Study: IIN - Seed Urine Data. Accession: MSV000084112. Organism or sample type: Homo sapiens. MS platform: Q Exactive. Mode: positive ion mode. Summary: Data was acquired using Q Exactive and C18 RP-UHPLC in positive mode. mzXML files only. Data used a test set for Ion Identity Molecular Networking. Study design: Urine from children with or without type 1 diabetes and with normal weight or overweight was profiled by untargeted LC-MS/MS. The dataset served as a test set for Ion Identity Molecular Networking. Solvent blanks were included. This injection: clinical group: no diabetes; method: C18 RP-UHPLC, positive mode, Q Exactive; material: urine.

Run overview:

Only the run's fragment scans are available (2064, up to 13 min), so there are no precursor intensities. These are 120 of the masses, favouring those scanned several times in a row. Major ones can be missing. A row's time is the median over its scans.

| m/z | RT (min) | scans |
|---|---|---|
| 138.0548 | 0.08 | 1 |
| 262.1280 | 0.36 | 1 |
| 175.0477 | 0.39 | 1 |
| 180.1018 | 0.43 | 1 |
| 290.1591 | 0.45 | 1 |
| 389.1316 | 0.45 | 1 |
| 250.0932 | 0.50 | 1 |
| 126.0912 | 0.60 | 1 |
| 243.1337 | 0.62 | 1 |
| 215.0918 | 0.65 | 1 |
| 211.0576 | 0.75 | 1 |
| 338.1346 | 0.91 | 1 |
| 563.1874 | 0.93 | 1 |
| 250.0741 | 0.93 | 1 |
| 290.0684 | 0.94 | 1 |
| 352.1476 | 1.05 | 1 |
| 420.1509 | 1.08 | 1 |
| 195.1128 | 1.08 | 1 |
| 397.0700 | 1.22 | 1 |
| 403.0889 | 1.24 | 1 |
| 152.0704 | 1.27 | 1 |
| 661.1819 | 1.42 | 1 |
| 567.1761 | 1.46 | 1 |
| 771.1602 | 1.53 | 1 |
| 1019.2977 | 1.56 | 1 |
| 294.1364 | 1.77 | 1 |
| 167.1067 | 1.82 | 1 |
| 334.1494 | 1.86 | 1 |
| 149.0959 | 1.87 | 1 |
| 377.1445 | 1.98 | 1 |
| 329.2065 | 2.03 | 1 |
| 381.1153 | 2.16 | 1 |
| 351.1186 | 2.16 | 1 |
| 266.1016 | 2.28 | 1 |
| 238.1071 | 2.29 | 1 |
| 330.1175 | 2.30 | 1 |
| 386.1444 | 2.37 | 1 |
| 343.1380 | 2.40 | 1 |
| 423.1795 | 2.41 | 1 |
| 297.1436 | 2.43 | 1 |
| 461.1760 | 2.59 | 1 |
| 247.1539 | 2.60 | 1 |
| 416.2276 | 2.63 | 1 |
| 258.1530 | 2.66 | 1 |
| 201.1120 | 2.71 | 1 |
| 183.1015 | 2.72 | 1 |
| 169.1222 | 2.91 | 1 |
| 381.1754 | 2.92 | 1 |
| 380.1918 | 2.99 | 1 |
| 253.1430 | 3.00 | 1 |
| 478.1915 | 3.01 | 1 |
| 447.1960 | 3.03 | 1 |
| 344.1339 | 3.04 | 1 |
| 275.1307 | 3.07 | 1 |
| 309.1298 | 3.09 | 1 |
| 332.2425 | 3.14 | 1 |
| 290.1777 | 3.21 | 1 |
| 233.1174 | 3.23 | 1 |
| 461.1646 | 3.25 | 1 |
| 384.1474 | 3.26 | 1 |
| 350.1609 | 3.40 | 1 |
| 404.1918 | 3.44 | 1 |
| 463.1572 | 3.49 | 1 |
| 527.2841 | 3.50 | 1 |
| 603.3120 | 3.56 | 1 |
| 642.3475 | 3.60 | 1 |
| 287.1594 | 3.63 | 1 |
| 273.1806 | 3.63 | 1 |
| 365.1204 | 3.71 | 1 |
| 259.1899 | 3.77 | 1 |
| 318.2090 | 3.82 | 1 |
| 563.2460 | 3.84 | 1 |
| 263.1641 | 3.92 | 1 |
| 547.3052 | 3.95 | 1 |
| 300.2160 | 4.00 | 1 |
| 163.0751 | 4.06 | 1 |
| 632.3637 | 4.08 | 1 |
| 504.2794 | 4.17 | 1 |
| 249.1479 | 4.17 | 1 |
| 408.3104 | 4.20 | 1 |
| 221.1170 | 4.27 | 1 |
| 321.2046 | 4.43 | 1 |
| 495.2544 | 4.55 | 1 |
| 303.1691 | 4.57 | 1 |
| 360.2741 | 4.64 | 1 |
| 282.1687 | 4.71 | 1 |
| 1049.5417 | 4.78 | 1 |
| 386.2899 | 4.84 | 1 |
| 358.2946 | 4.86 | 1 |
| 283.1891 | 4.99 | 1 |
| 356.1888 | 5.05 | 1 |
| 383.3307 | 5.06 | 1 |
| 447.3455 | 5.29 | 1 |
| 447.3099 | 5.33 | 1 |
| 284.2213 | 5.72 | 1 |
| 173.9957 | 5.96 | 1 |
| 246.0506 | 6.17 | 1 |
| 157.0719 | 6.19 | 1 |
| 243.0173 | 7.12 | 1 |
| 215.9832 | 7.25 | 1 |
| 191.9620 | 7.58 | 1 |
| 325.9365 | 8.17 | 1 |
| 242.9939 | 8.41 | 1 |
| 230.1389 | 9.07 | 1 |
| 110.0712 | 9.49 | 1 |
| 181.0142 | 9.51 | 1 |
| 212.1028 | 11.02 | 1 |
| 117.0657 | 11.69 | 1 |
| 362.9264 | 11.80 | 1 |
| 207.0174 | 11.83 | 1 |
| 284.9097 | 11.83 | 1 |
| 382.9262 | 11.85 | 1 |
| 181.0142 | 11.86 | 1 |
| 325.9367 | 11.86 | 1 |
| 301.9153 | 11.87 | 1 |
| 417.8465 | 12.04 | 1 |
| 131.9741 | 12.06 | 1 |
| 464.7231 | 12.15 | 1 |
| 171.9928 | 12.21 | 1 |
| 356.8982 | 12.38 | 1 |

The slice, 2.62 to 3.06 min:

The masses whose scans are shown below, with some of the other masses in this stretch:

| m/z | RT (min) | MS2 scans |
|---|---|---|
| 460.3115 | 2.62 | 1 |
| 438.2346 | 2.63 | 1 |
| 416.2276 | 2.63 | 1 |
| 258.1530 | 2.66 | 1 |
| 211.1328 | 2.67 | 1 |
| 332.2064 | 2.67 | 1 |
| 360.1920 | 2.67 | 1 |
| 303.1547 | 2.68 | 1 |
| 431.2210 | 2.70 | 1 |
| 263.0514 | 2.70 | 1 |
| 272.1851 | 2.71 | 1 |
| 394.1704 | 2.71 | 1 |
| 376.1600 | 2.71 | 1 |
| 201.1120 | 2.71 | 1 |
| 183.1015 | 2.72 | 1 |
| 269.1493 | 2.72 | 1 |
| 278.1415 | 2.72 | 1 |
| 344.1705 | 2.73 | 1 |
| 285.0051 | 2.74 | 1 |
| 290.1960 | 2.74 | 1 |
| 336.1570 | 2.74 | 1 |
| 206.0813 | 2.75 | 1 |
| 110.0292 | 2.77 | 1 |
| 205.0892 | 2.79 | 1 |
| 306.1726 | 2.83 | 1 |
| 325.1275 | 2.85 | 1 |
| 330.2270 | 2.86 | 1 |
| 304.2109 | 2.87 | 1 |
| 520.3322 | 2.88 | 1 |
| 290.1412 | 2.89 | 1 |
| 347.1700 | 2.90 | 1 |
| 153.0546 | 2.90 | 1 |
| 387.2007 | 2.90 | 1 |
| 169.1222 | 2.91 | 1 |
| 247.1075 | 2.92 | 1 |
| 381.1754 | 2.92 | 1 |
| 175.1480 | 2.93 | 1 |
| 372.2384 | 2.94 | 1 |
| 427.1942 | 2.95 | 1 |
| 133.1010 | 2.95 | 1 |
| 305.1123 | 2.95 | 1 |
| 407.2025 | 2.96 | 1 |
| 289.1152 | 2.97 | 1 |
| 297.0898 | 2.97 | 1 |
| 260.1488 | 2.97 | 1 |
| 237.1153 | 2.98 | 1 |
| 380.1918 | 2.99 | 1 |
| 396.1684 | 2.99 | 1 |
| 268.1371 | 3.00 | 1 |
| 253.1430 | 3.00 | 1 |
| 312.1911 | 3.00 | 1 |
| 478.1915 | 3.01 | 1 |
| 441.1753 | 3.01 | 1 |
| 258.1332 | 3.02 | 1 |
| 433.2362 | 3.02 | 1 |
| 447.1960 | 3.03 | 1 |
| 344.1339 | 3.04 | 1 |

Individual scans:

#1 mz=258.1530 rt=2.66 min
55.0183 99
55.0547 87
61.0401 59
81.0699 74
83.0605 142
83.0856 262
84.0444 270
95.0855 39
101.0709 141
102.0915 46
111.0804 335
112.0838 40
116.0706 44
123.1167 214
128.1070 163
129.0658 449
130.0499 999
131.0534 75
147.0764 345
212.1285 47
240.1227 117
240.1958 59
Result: Small ions: 147.0764 C5H11N2O3+, 128.1070 C7H14NO+, 123.1167 C9H15+, 111.0804 C7H11O+, 101.0709 C4H9N2O+, 84.0444 C4H6NO+, 83.0856 C6H11+, 81.0699 C6H9+, 55.0547 C4H7+, 55.0183 C3H3O+.

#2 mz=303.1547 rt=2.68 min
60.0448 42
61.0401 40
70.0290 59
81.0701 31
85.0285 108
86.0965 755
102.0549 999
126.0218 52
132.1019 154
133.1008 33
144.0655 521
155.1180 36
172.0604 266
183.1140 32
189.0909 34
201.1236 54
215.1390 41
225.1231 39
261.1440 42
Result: Likely formula C13H22N2O6 ([M+H]+, ion C13H23N2O6+). (p = 0.90).
Annotated peaks: m/z 60.0448 C2H6NO+; m/z 70.0290 C3H4NO+; m/z 85.0285 C4H5O2+; m/z 86.0965 C5H12N+; m/z 102.0549 C4H8NO2+; m/z 132.1019 C6H14NO2+; m/z 144.0655 C6H10NO3+; m/z 172.0604 C7H10NO4+; m/z 201.1236 C9H17N2O3+; m/z 215.1390 C10H19N2O3+ (C3H4O3 lost); m/z 261.1440 C11H21N2O5+ (C2H2O lost)

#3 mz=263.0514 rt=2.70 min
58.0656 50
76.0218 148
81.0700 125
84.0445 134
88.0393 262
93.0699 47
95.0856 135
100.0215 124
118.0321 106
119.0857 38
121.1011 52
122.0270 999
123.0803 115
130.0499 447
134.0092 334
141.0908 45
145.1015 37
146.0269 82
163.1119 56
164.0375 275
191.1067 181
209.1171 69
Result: Likely N-Acetyl-S-(N-allylthiocarbamoyl)-cysteine, C=CCNC(=S)SCC(NC(C)=O)C(=O)O (C9H14N2O3S2, [M+H]+). (p = 0.72).
Structure candidates for C9H14N2O3S2 [M+H]+, most likely first: N-Acetyl-S-(N-allylthiocarbamoyl)-cysteine, C=CCNC(=S)SCC(NC(C)=O)C(=O)O: 0.72; none of these: 0.28
Annotated peaks: m/z 58.0656 C3H8N+; m/z 76.0218 C2H6NS+; m/z 81.0700 C6H9+; m/z 84.0445 C4H6NO+; m/z 88.0393 C3H6NO2+; m/z 93.0699 C7H9+; m/z 95.0856 C7H11+; m/z 100.0215 C4H6NS+; m/z 118.0321 C4H8NOS+; m/z 121.1011 C9H13+; m/z 122.0270 C3H8NO2S+; m/z 123.0803 C8H11O+; m/z 130.0499 C5H8NO3+; m/z 134.0092 C4H8NS2+; m/z 141.0908 C8H13O2+; m/z 146.0269 C5H8NO2S+; m/z 164.0375 C5H10NO3S+ (C4H5NS lost)

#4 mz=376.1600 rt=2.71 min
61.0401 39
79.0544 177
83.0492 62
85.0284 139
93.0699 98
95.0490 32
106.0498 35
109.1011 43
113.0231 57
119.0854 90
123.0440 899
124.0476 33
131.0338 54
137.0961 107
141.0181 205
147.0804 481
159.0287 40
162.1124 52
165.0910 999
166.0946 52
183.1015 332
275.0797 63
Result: Likely formula C16H22O9 ([M+NH4]+, ion C16H26NO9+). (p = 0.96).
Annotated peaks: m/z 79.0544 C6H7+; m/z 83.0492 C5H7O+; m/z 85.0284 C4H5O2+; m/z 93.0699 C7H9+; m/z 109.1011 C8H13+; m/z 113.0231 C5H5O3+; m/z 119.0854 C9H11+; m/z 123.0440 C7H7O2+; m/z 131.0338 C5H7O4+; m/z 137.0961 C9H13O+; m/z 141.0181 C6H5O4+; m/z 147.0804 C10H11O+; m/z 159.0287 C6H7O5+; m/z 162.1124 C7H16NO3+; m/z 165.0910 C10H13O2+; m/z 183.1015 C10H15O3+

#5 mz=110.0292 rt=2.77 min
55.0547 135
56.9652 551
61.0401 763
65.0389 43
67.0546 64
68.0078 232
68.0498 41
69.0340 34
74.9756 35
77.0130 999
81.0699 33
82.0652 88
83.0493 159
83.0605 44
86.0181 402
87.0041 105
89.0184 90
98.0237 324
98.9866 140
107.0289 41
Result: Unassigned.

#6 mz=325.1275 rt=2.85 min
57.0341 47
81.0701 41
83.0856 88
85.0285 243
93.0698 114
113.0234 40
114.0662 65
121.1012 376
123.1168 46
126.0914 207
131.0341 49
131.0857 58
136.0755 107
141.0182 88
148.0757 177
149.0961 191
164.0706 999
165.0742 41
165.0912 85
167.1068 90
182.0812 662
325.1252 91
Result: The ion is C16H21O7+. This scan alone may not settle the call. Much of the strong signal is not assigned to this ion.

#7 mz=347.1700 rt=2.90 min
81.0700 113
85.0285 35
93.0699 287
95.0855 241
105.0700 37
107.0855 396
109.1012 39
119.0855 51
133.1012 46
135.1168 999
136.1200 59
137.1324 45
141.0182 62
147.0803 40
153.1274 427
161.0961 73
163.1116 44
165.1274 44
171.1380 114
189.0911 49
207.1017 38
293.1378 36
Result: Likely formula C16H26O8 ([M+H]+, ion C16H27O8+). (p = 0.79).
Annotated peaks: m/z 81.0700 C6H9+; m/z 93.0699 C7H9+; m/z 95.0855 C7H11+; m/z 107.0855 C8H11+; m/z 119.0855 C9H11+; m/z 133.1012 C10H13+; m/z 135.1168 C10H15+; m/z 137.1324 C10H17+; m/z 141.0182 C6H5O4+; m/z 153.1274 C10H17O+; m/z 161.0961 C11H13O+; m/z 163.1116 C11H15O+; m/z 165.1274 C11H17O+; m/z 171.1380 C10H19O2+; m/z 189.0911 C12H13O2+

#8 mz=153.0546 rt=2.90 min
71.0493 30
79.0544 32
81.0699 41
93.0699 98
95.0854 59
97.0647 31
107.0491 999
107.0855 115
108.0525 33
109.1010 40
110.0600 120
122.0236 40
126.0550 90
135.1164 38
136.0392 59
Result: Likely formula C8H8O3 ([M+H]+, ion C8H9O3+). (p = 0.99).
Structure candidates for C8H8O3 [M+H]+, most likely first: 4-hydroxyphenylacetic acid, O=C(O)Cc1ccc(O)cc1: 0.10; 3-Hydroxyphenylacetic acid, O=C(O)Cc1cccc(O)c1: 0.07; Phenoxyacetic acid, O=C(O)COc1ccccc1: 0.07; none of these: 0.76
Annotated peaks: m/z 81.0699 C6H9+ (C2O3 lost); m/z 107.0491 C7H7O+ (CH2O2 lost)

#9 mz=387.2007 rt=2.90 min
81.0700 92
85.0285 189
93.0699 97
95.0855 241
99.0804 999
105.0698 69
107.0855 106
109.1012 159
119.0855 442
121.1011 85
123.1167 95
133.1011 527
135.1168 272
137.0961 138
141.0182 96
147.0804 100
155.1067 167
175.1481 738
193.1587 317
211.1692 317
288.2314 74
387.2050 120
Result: The ion is C19H31O8+. (p = 0.99).
Annotated peaks: m/z 81.0700 C6H9+; m/z 85.0285 C4H5O2+; m/z 93.0699 C7H9+; m/z 95.0855 C7H11+; m/z 99.0804 C6H11O+; m/z 105.0698 C8H9+; m/z 107.0855 C8H11+; m/z 109.1012 C8H13+; m/z 119.0855 C9H11+; m/z 121.1011 C9H13+; m/z 123.1167 C9H15+; m/z 133.1011 C10H13+; m/z 135.1168 C10H15+; m/z 137.0961 C9H13O+; m/z 141.0182 C6H5O4+; m/z 147.0804 C10H11O+; m/z 155.1067 C9H15O2+; m/z 175.1481 C13H19+; m/z 193.1587 C13H21O+; m/z 211.1692 C13H23O2+; m/z 387.2050 C19H31O8+ (precursor)

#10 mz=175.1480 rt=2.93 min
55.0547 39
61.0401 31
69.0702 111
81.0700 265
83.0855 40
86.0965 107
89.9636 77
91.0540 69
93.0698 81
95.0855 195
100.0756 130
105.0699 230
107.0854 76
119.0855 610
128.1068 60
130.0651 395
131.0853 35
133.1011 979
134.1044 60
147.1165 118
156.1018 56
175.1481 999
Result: Losses from the precursor: C2H4 to 147.1165, C3H6 to 133.1011, C4H8 to 119.0855. Small ions: 147.1165 C11H15+, 133.1011 C10H13+, 119.0855 C9H11+, 107.0854 C8H11+, 105.0699 C8H9+, 95.0855 C7H11+, 93.0698 C7H9+, 91.0540 C7H7+, 81.0700 C6H9+, 69.0702 C5H9+.

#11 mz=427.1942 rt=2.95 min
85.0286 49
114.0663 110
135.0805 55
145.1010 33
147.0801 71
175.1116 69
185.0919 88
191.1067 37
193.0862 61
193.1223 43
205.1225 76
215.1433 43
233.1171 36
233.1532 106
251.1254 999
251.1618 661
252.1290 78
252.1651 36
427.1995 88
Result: Ion formula probably C21H31O9+. This scan alone may not settle the call.

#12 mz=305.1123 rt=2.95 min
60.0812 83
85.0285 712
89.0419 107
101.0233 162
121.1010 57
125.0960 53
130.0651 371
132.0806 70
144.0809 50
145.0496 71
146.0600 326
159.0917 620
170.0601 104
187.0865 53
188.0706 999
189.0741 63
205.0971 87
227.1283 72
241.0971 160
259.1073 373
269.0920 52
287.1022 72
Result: [M+H]+ of C15H16N2O5. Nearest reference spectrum 2-(3-carboxypropanoylamino)-3-indol-3-ylpropanoic acid, O=C(O)CCC(O)=NC(Cc1c[nH]c2ccccc12)C(=O)O; the fit is partial, so an isomer is as likely.
Annotated peaks: m/z 101.0233 C4H5O3+; m/z 130.0651 C9H8N+; m/z 132.0806 C9H10N+; m/z 144.0809 C10H10N+; m/z 146.0600 C9H8NO+; m/z 159.0917 C10H11N2+; m/z 170.0601 C11H8NO+; m/z 187.0865 C11H11N2O+; m/z 188.0706 C11H10NO2+; m/z 205.0971 C11H13N2O2+; m/z 241.0971 C14H13N2O2+ (CH2O2 + H2O lost); m/z 259.1073 C14H15N2O3+ (CH2O2 lost); m/z 269.0920 C15H13N2O3+ (2 H2O lost); m/z 287.1022 C15H15N2O4+ (H2O lost)

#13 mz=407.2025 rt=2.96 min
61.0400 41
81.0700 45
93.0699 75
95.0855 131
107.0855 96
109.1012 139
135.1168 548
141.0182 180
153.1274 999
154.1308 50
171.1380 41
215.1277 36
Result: Ranked ion formulas (unconfirmed): C17H31N2O9+, score 0.31. Small ions: 153.1274 C10H17O+, 135.1168 C10H15+, 109.1012 C8H13+, 107.0855 C8H11+, 95.0855 C7H11+, 93.0699 C7H9+.

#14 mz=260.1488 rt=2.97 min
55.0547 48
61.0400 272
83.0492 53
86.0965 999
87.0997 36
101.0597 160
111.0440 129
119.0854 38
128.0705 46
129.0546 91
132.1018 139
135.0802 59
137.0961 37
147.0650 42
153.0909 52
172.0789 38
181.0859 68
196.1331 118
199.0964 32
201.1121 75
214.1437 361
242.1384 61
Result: Likely formula C12H21NO5 ([M+H]+, ion C12H22NO5+). (p = 0.99).
Structure candidates for C12H21NO5 [M+H]+, most likely first: 6-[(1-carboxy-3-methylbutyl)amino]-6-oxohexanoic acid, CC(C)CC(NC(=O)CCCCC(=O)O)C(=O)O (in silico): 0.05; CCC(C)C(NC(=O)CCCCC(=O)O)C(=O)O (in silico): 0.05; none of these: 0.90
Annotated peaks: m/z 55.0547 C4H7+; m/z 83.0492 C5H7O+; m/z 86.0965 C5H12N+; m/z 101.0597 C5H9O2+; m/z 111.0440 C6H7O2+; m/z 128.0705 C6H10NO2+; m/z 129.0546 C6H9O3+; m/z 132.1018 C6H14NO2+; m/z 135.0802 C9H11O+; m/z 147.0650 C6H11O4+; m/z 153.0909 C9H13O2+; m/z 181.0859 C10H13O3+; m/z 196.1331 C11H18NO2+ (CH2O2 + H2O lost); m/z 201.1121 C10H17O4+ (C2H5NO lost); m/z 214.1437 C11H20NO3+ (CH2O2 lost); m/z 242.1384 C12H20NO4+ (H2O lost)

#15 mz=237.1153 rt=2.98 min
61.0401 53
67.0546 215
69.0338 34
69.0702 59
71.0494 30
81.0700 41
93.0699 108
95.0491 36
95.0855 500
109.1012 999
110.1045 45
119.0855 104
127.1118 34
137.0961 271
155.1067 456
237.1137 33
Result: Likely formula C10H20O4S ([M+H]+, ion C10H21O4S+). (p = 0.93). Likely class: Hydroxy acids and derivatives.
Structure candidates for C10H20O4S [M+H]+, most likely first: C[S+]([O-])CCCCCCC(O)CC(=O)O (in silico): 0.07; C[S+]([O-])CCCCCC(O)CCC(=O)O (in silico): 0.04; none of these: 0.89
Annotated peaks: m/z 67.0546 C5H7+; m/z 69.0702 C5H9+; m/z 81.0700 C6H9+; m/z 93.0699 C7H9+; m/z 95.0855 C7H11+; m/z 109.1012 C8H13+; m/z 119.0855 C9H11+; m/z 137.0961 C9H13O+; m/z 155.1067 C9H15O2+; m/z 237.1137 C10H21O4S+ (precursor)

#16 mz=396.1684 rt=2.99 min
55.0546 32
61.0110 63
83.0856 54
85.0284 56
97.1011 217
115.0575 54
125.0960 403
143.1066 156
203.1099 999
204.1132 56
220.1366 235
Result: Ion formula probably C16H30NO8S+. (p = 0.78).
Annotated peaks: m/z 61.0110 C2H5S+; m/z 83.0856 C6H11+; m/z 85.0284 C4H5O2+; m/z 97.1011 C7H13+; m/z 115.0575 C6H11S+; m/z 125.0960 C8H13O+; m/z 143.1066 C8H15O2+; m/z 203.1099 C10H19O2S+; m/z 220.1366 C10H22NO2S+

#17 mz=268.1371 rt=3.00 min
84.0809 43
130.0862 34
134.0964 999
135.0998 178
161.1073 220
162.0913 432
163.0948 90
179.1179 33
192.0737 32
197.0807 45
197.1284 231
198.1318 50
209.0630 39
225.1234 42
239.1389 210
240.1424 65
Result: Ranked ion formulas (unconfirmed): C14H22NO2S+, score 0.17. Small ions: 134.0964 C9H12N+.

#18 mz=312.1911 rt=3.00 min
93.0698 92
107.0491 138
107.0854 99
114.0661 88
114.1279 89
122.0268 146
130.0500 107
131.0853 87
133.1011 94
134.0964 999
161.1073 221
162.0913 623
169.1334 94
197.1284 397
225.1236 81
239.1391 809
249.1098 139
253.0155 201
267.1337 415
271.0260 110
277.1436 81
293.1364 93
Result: Ion formula probably C15H26N3O4+. This ion alone may not settle the call. (p = 0.88).
Annotated peaks: m/z 93.0698 C7H9+; m/z 107.0491 C7H7O+; m/z 107.0854 C8H11+; m/z 114.0661 C4H8N3O+; m/z 114.1279 C7H16N+; m/z 130.0500 C5H8NO3+; m/z 131.0853 C10H11+; m/z 133.1011 C10H13+; m/z 134.0964 C9H12N+; m/z 161.1073 C10H13N2+; m/z 162.0913 C10H12NO+; m/z 169.1334 C9H17N2O+; m/z 197.1284 C10H17N2O2+; m/z 225.1236 C11H17N2O3+ (C4H9NO lost); m/z 239.1391 C12H19N2O3+ (C3H7NO lost); m/z 267.1337 C13H19N2O4+ (C2H7N lost)

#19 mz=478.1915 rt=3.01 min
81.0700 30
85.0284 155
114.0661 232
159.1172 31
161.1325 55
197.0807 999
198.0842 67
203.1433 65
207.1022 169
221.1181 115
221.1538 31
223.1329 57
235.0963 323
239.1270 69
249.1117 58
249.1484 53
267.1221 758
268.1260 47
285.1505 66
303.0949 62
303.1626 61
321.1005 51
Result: Likely formula C20H28O12 ([M+NH4]+, ion C20H32NO12+). (p = 0.91).
Annotated peaks: m/z 85.0284 C4H5O2+; m/z 161.1325 C12H17+; m/z 197.0807 C10H13O4+; m/z 203.1433 C14H19O+; m/z 207.1022 C12H15O3+; m/z 221.1181 C13H17O3+; m/z 223.1329 C13H19O3+; m/z 235.0963 C13H15O4+; m/z 239.1270 C13H19O4+; m/z 249.1117 C14H17O4+; m/z 249.1484 C15H21O3+; m/z 267.1221 C14H19O5+

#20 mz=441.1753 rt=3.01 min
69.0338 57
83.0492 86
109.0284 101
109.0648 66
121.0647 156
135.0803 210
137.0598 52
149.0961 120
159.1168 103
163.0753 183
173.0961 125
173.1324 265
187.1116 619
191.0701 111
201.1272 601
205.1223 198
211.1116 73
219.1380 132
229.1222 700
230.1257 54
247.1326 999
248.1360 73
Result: Likely formula C21H28O10 ([M+H]+, ion C21H29O10+). (p = 0.98).
Annotated peaks: m/z 69.0338 C4H5O+; m/z 83.0492 C5H7O+; m/z 109.0284 C6H5O2+; m/z 109.0648 C7H9O+; m/z 121.0647 C8H9O+; m/z 135.0803 C9H11O+; m/z 137.0598 C8H9O2+; m/z 149.0961 C10H13O+; m/z 159.1168 C12H15+; m/z 163.0753 C10H11O2+; m/z 173.0961 C12H13O+; m/z 173.1324 C13H17+; m/z 187.1116 C13H15O+; m/z 191.0701 C11H11O3+; m/z 201.1272 C14H17O+; m/z 205.1223 C13H17O2+; m/z 211.1116 C15H15O+; m/z 219.1380 C14H19O2+; m/z 229.1222 C15H17O2+; m/z 247.1326 C15H19O3+

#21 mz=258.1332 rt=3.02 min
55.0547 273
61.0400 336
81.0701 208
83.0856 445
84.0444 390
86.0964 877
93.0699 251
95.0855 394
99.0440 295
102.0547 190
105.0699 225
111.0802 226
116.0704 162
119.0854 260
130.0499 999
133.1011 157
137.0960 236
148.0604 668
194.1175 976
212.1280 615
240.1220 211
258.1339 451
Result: Likely formula C12H19NO5 ([M+H]+, ion C12H20NO5+). (p = 0.97).
Structure candidates for C12H19NO5 [M+H]+, most likely first: 2-[[(E)-hept-2-enoyl]amino]pentanedioic acid, CCCCC=CC(=O)NC(CCC(=O)O)C(=O)O: 0.18; CCC(C)C(NC(=O)CC=CCC(=O)O)C(=O)O (in silico): 0.03; none of these: 0.79
Annotated peaks: m/z 55.0547 C4H7+; m/z 81.0701 C6H9+; m/z 83.0856 C6H11+; m/z 84.0444 C4H6NO+; m/z 86.0964 C5H12N+; m/z 93.0699 C7H9+; m/z 95.0855 C7H11+; m/z 99.0440 C5H7O2+; m/z 102.0547 C4H8NO2+; m/z 105.0699 C8H9+; m/z 111.0802 C7H11O+; m/z 116.0704 C5H10NO2+; m/z 119.0854 C9H11+; m/z 130.0499 C5H8NO3+; m/z 133.1011 C10H13+; m/z 137.0960 C9H13O+; m/z 148.0604 C5H10NO4+; m/z 194.1175 C11H16NO2+ (CH2O2 + H2O lost); m/z 212.1280 C11H18NO3+ (CH2O2 lost); m/z 240.1220 C12H18NO4+ (H2O lost); m/z 258.1339 C12H20NO5+ (precursor)

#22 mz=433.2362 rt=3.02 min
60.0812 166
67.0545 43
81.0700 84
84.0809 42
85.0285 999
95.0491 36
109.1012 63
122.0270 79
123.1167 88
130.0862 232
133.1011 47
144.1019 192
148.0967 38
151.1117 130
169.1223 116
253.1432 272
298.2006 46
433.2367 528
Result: Likely formula C20H36N2O6S ([M+H]+, ion C20H37N2O6S+). (p = 0.93).
Structure candidates for C20H36N2O6S [M+H]+, most likely first: CCCCCC=CC(CC(=O)OC(CC(=O)[O-])C[N+](C)(C)C)SCC(N)C(=O)O (in silico): 0.14; CCCCCC=CC(CC(=O)OC(CCC(=O)[O-])[N+](C)(C)C)SCC(N)C(=O)O (in silico): 0.03; none of these: 0.83
Annotated peaks: m/z 60.0812 C3H10N+; m/z 67.0545 C5H7+; m/z 81.0700 C6H9+; m/z 84.0809 C5H10N+; m/z 85.0285 C4H5O2+; m/z 109.1012 C8H13+; m/z 122.0270 C3H8NO2S+; m/z 123.1167 C9H15+; m/z 130.0862 C6H12NO2+; m/z 133.1011 C10H13+; m/z 144.1019 C7H14NO2+; m/z 151.1117 C10H15O+; m/z 169.1223 C10H17O2+; m/z 253.1432 C14H21O4+; m/z 298.2006 C16H28NO4+; m/z 433.2367 C20H37N2O6S+ (precursor)

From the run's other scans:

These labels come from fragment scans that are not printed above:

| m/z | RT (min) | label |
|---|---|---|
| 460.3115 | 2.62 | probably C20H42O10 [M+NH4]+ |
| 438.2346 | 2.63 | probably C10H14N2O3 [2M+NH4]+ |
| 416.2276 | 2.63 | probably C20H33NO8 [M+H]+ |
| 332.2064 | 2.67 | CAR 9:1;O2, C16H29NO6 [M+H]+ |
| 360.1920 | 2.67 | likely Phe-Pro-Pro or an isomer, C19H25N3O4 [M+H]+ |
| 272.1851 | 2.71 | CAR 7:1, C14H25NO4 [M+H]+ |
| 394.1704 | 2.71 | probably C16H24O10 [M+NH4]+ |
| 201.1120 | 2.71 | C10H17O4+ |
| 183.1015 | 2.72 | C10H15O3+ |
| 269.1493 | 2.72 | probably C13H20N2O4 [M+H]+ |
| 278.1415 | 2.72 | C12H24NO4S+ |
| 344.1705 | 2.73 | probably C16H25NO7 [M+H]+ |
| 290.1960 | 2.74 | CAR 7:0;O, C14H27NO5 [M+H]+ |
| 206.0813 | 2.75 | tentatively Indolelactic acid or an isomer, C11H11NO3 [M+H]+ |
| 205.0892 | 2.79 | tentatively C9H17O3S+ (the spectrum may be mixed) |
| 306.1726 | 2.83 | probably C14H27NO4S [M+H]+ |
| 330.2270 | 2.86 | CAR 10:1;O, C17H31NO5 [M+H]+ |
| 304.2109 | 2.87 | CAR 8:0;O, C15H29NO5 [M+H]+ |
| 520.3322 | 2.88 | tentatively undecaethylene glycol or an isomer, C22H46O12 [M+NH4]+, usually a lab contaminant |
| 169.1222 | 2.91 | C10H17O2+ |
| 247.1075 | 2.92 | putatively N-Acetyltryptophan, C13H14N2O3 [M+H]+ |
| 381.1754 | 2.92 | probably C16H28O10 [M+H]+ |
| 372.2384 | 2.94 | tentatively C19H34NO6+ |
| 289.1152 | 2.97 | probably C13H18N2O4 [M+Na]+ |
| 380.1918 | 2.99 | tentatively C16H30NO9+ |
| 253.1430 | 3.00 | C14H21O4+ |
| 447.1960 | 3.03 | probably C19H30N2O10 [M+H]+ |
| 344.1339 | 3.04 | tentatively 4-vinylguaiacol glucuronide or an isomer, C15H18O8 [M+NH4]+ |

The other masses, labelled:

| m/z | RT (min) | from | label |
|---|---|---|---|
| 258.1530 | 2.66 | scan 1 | unknown |
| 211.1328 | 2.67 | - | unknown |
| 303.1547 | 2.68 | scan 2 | probably C13H22N2O6 [M+H]+ |
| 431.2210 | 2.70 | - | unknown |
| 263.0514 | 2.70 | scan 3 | likely N-Acetyl-S-(N-allylthiocarbamoyl)-cysteine, C9H14N2O3S2 [M+H]+ |
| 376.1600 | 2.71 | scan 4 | probably C16H22O9 [M+NH4]+ |
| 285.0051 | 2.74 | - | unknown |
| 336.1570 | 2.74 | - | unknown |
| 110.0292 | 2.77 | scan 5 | unknown |
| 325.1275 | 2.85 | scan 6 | probably C16H21O7+ (the spectrum may be mixed) |
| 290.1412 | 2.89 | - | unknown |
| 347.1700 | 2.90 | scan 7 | probably C16H26O8 [M+H]+ |
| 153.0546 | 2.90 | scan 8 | probably C8H8O3 [M+H]+ |
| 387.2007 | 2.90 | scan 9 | C19H31O8+ |
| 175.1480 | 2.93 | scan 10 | unknown |
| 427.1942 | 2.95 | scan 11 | tentatively C21H31O9+ |
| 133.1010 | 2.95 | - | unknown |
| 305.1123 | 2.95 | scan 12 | tentatively 2-(3-carboxypropanoylamino)-3-indol-3-ylpropanoic acid or an isomer, C15H16N2O5 [M+H]+ |
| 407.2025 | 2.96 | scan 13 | unknown |
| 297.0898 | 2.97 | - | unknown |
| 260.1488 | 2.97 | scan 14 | probably C12H21NO5 [M+H]+ |
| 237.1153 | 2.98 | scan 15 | probably C10H20O4S [M+H]+ |
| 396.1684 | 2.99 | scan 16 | tentatively C16H30NO8S+ |
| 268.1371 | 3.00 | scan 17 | unknown |
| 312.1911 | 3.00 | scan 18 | tentatively C15H26N3O4+ |
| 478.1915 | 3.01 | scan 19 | probably C20H28O12 [M+NH4]+ |
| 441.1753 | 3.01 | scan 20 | probably C21H28O10 [M+H]+ |
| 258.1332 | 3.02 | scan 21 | probably C12H19NO5 [M+H]+ |
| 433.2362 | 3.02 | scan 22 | probably C20H36N2O6S [M+H]+ |